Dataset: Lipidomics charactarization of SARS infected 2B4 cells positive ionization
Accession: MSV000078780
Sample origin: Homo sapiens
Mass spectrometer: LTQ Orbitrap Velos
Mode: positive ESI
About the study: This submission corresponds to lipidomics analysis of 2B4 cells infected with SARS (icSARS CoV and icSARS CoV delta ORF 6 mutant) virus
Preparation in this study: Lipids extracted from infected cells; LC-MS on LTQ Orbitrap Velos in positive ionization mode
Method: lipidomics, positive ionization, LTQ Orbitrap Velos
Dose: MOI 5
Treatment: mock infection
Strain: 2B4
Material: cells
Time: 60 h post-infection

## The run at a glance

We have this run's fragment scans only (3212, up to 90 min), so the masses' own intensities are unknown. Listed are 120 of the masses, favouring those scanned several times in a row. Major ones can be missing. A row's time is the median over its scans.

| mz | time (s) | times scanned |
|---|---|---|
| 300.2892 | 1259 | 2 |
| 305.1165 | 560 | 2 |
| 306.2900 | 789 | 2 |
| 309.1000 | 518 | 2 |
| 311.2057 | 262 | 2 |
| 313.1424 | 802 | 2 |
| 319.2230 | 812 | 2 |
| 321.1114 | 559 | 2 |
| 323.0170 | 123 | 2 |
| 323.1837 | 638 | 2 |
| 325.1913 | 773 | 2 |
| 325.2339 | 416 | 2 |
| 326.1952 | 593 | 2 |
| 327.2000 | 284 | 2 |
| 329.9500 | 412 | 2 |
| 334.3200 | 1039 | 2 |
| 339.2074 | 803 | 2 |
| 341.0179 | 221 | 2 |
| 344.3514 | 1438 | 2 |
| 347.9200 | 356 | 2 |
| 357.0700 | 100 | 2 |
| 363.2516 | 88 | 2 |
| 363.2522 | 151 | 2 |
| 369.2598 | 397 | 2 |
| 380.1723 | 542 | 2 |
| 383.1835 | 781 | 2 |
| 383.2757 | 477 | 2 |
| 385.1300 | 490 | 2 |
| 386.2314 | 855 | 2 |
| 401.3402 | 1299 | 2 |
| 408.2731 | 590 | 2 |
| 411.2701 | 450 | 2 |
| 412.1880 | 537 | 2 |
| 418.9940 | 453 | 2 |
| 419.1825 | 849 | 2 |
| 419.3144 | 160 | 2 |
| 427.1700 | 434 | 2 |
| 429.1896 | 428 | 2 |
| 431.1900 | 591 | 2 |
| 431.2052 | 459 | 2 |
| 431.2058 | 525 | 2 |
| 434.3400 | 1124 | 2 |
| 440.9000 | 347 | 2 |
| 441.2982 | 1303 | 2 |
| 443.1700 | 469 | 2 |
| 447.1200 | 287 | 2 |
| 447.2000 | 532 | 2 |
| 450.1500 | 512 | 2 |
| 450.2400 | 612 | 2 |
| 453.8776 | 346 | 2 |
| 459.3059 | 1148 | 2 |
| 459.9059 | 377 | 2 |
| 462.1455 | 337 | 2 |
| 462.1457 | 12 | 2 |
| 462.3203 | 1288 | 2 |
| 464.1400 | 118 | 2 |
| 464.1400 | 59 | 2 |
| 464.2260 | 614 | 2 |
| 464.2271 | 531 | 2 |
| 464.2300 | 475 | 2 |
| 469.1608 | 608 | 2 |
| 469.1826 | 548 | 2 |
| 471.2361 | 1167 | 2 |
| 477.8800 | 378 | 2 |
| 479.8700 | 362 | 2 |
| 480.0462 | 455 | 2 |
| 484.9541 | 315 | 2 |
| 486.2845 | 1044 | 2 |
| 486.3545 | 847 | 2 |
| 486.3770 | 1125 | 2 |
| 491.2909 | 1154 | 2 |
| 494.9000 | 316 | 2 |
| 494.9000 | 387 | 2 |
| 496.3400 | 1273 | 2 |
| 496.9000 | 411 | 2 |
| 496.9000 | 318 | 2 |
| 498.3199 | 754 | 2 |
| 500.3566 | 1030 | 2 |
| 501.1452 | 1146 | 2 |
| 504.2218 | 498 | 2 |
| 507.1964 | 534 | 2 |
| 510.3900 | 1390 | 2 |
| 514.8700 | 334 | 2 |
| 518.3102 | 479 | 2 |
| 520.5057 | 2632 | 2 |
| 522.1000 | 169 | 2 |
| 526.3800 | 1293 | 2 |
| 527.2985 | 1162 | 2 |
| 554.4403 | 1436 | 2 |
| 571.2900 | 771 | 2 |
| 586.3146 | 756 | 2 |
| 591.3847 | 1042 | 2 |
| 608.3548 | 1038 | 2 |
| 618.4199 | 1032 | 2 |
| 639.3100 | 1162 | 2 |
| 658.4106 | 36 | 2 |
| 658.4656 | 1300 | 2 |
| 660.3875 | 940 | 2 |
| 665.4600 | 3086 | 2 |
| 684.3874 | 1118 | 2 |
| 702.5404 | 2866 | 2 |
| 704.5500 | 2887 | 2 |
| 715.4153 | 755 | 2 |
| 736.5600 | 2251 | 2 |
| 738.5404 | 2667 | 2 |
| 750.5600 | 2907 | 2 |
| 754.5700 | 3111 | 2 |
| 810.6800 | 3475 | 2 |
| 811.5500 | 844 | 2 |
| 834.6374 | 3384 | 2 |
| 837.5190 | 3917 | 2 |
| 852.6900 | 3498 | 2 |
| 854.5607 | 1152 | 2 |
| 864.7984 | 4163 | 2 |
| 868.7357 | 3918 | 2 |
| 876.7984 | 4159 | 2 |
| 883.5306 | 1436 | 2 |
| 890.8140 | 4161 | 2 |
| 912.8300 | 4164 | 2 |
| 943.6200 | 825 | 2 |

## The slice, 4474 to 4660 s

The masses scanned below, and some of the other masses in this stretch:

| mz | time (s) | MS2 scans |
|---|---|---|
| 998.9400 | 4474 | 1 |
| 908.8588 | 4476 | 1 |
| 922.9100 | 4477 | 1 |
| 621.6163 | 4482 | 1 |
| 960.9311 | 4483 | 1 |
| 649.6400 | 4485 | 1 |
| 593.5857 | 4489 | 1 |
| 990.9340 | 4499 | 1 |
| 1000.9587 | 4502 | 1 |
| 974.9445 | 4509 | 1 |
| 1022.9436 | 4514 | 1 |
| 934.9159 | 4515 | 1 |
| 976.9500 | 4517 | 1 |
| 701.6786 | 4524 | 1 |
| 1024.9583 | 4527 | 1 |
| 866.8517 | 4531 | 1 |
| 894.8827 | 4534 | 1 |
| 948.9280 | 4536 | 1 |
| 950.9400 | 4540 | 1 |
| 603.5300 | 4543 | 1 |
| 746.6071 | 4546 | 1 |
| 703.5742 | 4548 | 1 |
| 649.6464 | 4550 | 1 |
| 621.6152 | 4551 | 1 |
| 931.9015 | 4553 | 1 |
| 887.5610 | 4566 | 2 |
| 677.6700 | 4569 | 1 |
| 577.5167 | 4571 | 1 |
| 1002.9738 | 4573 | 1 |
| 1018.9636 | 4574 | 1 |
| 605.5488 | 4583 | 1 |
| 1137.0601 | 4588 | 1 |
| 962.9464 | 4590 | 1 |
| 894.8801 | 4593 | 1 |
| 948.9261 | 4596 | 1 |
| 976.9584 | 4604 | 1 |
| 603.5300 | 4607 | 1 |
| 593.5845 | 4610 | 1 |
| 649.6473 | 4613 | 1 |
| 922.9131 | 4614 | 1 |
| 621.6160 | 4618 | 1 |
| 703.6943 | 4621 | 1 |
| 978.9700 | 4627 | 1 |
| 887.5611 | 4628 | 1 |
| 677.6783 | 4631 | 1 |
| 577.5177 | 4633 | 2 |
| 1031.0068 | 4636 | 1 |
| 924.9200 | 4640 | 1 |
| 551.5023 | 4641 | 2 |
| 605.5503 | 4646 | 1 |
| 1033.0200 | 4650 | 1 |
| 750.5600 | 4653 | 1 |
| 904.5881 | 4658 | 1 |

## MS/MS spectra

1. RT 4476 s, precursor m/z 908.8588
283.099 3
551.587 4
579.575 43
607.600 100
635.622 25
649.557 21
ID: The ion is C57H114NO6+. Confidence 1.00. Class: Glycerolipids.
Peak formulas, by exact mass: 607.600: C40H79O3+; 579.575: C38H75O3+

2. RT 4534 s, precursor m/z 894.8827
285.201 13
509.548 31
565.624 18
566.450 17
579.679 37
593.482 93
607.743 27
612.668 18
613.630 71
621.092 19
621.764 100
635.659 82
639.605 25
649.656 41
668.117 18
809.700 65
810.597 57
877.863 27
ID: Ion formula probably C57H116NO5+. This scan alone may not settle the call.

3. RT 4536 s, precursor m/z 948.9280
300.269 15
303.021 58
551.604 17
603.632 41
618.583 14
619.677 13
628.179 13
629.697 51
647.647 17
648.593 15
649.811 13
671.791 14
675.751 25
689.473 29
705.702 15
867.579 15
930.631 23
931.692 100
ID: Ion formula probably C61H122NO5+. This scan alone may not settle the call.

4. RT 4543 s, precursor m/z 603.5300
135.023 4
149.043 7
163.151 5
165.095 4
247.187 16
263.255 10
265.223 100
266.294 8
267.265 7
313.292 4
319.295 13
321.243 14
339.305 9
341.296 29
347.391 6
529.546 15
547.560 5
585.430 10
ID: Ion formula probably C39H71O4+. This scan alone may not settle the call. Some main peaks are unassigned, so the spectrum may be mixed.

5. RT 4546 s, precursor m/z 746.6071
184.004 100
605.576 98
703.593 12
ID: Candidate ion formulas, none certain: C42H85NO7P+, score 0.13.

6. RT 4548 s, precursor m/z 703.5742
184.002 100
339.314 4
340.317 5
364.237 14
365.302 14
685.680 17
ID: Candidate ion formulas, none certain: C46H75N2O3+, score 0.09.

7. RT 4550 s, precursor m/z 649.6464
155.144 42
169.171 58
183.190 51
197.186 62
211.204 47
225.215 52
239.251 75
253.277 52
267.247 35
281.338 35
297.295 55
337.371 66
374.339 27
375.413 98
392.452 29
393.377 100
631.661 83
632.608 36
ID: Ion formula probably C43H85O3+. This scan alone may not settle the call. Some main peaks are unassigned, so the spectrum may be mixed.

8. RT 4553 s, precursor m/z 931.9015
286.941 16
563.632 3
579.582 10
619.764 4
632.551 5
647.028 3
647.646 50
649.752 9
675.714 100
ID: Ion formula probably C61H119O5+. This scan alone may not settle the call. Some main peaks are unassigned, so the spectrum may be mixed.

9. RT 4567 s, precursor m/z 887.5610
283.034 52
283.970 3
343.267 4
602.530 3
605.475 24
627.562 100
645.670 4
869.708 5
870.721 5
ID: Likely the lipid PI 38:4 (C47H83O13P, [M+H]+). This scan alone may not settle the call. Confidence 0.79.
Peak formulas, by exact mass: 283.034: C12H12O6P+

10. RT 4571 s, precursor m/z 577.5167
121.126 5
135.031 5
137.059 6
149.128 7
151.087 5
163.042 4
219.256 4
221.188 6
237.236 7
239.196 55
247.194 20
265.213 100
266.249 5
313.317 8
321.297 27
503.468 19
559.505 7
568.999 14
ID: Ion formula probably C37H69O4+. This scan alone may not settle the call.

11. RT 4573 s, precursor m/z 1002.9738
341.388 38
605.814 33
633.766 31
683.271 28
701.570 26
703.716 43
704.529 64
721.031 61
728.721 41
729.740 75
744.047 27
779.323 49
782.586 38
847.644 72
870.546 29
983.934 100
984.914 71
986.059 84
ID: Ion formula probably C65H128NO5+.

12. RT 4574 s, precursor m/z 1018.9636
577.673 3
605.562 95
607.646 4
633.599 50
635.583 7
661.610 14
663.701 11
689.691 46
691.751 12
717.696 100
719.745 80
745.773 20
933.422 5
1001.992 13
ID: Ion formula probably C65H128NO6+. Confidence 0.62.
Peak formulas, by exact mass: 745.773: C51H101O2+; 663.701: C45H91O2+; 661.610: C43H81O4+

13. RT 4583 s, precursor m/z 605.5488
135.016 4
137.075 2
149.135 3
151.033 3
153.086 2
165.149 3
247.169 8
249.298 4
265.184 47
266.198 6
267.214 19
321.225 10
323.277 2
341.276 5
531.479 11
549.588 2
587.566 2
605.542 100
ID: Ion formula probably C39H73O4+. This scan alone may not settle the call.

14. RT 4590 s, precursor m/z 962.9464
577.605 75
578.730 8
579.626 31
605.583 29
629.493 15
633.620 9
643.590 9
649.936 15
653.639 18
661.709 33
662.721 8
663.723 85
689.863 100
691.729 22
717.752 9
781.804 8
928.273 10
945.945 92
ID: Ion formula probably C62H124NO5+. This scan alone may not settle the call. Confidence 0.74.
Peak formulas, by exact mass: 781.804: C51H105O4+; 717.752: C49H97O2+; 691.729: C47H95O2+; 662.721: C45H92NO+; 653.639: C42H85O4+; 633.620: C42H81O3+; 605.583: C40H77O3+

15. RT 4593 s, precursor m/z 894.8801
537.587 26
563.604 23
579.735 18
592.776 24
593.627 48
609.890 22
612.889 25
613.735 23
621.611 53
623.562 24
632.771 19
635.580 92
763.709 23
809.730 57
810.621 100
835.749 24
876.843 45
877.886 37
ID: Ion formula probably C57H116NO5+. This scan alone may not settle the call.

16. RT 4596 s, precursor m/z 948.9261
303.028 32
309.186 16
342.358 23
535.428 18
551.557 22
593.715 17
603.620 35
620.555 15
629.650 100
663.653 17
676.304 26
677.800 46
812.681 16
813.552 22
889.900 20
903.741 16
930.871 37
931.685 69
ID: Ion formula probably C61H122NO5+. This scan alone may not settle the call.

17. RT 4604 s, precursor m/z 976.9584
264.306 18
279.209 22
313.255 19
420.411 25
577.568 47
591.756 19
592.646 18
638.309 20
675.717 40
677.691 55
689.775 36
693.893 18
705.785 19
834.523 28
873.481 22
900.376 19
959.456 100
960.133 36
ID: Ion formula probably C63H126NO5+. This scan alone may not settle the call.

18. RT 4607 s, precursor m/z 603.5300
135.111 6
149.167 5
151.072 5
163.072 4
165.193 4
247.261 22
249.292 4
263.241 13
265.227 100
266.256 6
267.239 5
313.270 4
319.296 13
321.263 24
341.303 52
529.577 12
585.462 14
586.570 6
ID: The ion is C39H71O4+. This scan alone may not settle the call. Some main peaks are unassigned, so the spectrum may be mixed.

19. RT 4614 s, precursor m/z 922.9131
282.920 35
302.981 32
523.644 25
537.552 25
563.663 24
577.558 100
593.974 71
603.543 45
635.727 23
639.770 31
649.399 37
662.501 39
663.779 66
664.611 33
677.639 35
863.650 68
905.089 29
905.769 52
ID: Ion formula probably C59H120NO5+. This scan alone may not settle the call. Some main peaks are unassigned, so the spectrum may be mixed.

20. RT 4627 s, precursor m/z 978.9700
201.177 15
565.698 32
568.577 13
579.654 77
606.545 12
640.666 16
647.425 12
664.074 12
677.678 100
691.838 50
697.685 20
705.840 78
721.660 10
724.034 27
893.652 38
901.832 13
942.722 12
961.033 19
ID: Ion formula probably C63H126NO5+. What was isolated is the M+2 isotope of that ion.

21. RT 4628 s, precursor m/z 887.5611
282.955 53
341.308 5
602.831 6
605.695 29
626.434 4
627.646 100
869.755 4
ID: Tentatively the lipid PI 38:4 (C47H83O13P, [M+H]+). This scan alone may not settle the call. Confidence 0.68.
Peak formulas, by exact mass: 341.308: C21H41O3+

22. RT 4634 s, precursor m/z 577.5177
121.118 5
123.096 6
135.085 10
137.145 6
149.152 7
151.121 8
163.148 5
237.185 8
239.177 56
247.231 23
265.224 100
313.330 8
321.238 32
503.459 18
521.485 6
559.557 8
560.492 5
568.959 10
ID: The ion is C37H69O4+. This scan alone may not settle the call.

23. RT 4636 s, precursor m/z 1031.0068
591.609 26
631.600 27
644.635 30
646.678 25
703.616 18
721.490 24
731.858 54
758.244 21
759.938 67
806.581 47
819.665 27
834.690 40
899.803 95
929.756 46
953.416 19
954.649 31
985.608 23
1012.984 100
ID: Ion formula probably C67H132NO5+.

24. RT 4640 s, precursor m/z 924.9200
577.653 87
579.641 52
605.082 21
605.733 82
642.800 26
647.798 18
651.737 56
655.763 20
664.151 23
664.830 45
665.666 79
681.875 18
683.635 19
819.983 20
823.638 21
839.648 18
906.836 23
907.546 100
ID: Ion formula probably C59H120NO5+. What was isolated is the M+2 isotope of that ion.

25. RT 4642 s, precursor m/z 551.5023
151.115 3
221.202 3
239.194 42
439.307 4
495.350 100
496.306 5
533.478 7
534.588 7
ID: Ion formula probably C35H67O4+. This scan alone may not settle the call.

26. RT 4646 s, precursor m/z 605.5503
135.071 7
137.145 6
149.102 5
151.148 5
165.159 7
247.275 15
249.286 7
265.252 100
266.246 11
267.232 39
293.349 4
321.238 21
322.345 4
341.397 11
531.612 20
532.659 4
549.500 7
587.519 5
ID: Ion formula probably C39H73O4+. Confidence 0.58.
Peak formulas, by exact mass: 321.238: C20H33O3+; 267.232: C17H31O2+; 265.252: C18H33O+; 151.148: C11H19+

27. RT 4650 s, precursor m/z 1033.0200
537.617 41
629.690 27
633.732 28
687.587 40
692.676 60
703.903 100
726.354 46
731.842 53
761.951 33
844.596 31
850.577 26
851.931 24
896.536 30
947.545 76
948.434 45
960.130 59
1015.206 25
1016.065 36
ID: Ion formula probably C67H132NO5+. What was isolated is the M+2 isotope of that ion.

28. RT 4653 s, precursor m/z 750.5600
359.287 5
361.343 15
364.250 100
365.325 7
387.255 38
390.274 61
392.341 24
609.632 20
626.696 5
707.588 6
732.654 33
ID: Ion formula probably C40H81NO9P+. This scan alone may not settle the call. Confidence 0.70.
Peak formulas, by exact mass: 364.250: C21H34NO4+; 361.343: C25H45O+

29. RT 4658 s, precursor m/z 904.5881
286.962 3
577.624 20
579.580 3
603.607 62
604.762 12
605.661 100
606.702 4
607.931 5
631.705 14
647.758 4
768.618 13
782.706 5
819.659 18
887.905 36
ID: Ion formula probably C47H87NO13P+.

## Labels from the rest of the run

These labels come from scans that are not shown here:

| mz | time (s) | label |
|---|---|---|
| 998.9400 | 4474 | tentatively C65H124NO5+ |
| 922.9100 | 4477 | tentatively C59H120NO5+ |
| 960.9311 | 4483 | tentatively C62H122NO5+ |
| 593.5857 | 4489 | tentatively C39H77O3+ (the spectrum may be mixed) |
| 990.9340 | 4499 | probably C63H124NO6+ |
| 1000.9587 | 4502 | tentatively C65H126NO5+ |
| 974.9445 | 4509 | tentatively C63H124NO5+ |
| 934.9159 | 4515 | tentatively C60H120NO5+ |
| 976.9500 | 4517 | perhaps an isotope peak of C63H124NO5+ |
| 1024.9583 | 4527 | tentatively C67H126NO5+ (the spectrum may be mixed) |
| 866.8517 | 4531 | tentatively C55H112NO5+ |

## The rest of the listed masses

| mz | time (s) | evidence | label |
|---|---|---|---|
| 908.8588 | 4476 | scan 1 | C57H114NO6+ |
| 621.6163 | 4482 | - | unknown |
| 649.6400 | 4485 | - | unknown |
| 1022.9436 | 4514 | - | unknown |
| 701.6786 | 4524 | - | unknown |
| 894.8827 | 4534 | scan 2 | tentatively C57H116NO5+ |
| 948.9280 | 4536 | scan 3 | tentatively C61H122NO5+ |
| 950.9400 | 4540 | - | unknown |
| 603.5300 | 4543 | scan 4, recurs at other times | tentatively C39H71O4+ (the spectrum may be mixed) (perhaps background, or a peak's tail) |
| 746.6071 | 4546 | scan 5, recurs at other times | unknown (perhaps background, or a peak's tail) |
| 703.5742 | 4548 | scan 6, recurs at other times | unknown (perhaps background, or a peak's tail) |
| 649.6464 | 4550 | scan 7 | tentatively C43H85O3+ (the spectrum may be mixed) |
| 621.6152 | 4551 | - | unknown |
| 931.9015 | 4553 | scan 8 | tentatively C61H119O5+ (the spectrum may be mixed) |
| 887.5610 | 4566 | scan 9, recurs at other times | likely PI 38:4, C47H83O13P [M+H]+ (perhaps background, or a peak's tail) |
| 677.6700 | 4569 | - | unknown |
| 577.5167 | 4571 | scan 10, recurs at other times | tentatively C37H69O4+ (perhaps background, or a peak's tail) |
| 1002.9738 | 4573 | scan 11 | tentatively C65H128NO5+ |
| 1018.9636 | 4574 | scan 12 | tentatively C65H128NO6+ |
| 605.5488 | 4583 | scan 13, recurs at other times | tentatively C39H73O4+ (perhaps background, or a peak's tail) |
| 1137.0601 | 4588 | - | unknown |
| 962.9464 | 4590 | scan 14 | tentatively C62H124NO5+ |
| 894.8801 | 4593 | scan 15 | tentatively C57H116NO5+ |
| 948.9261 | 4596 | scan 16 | tentatively C61H122NO5+ |
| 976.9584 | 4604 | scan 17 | tentatively C63H126NO5+ |
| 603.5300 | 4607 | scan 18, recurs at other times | probably C39H71O4+ (the spectrum may be mixed) (perhaps background, or a peak's tail) |
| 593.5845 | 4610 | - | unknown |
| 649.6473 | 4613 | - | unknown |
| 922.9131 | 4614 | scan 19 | tentatively C59H120NO5+ (the spectrum may be mixed) |
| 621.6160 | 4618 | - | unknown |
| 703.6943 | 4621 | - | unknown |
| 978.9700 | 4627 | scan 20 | perhaps an isotope peak of C63H126NO5+ |
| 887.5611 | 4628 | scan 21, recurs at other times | tentatively PI 38:4, C47H83O13P [M+H]+ (perhaps background, or a peak's tail) |
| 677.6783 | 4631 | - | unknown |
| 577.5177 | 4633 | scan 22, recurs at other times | probably C37H69O4+ (perhaps background, or a peak's tail) |
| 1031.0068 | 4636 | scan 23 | tentatively C67H132NO5+ |
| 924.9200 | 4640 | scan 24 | perhaps an isotope peak of C59H120NO5+ |
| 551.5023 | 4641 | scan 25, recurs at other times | tentatively C35H67O4+ (perhaps background, or a peak's tail) |
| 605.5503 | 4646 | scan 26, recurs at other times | tentatively C39H73O4+ (perhaps background, or a peak's tail) |
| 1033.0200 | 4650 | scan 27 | perhaps an isotope peak of C67H132NO5+ |
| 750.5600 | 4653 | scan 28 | tentatively C40H81NO9P+ |
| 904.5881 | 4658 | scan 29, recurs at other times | tentatively C47H87NO13P+ (perhaps background, or a peak's tail) |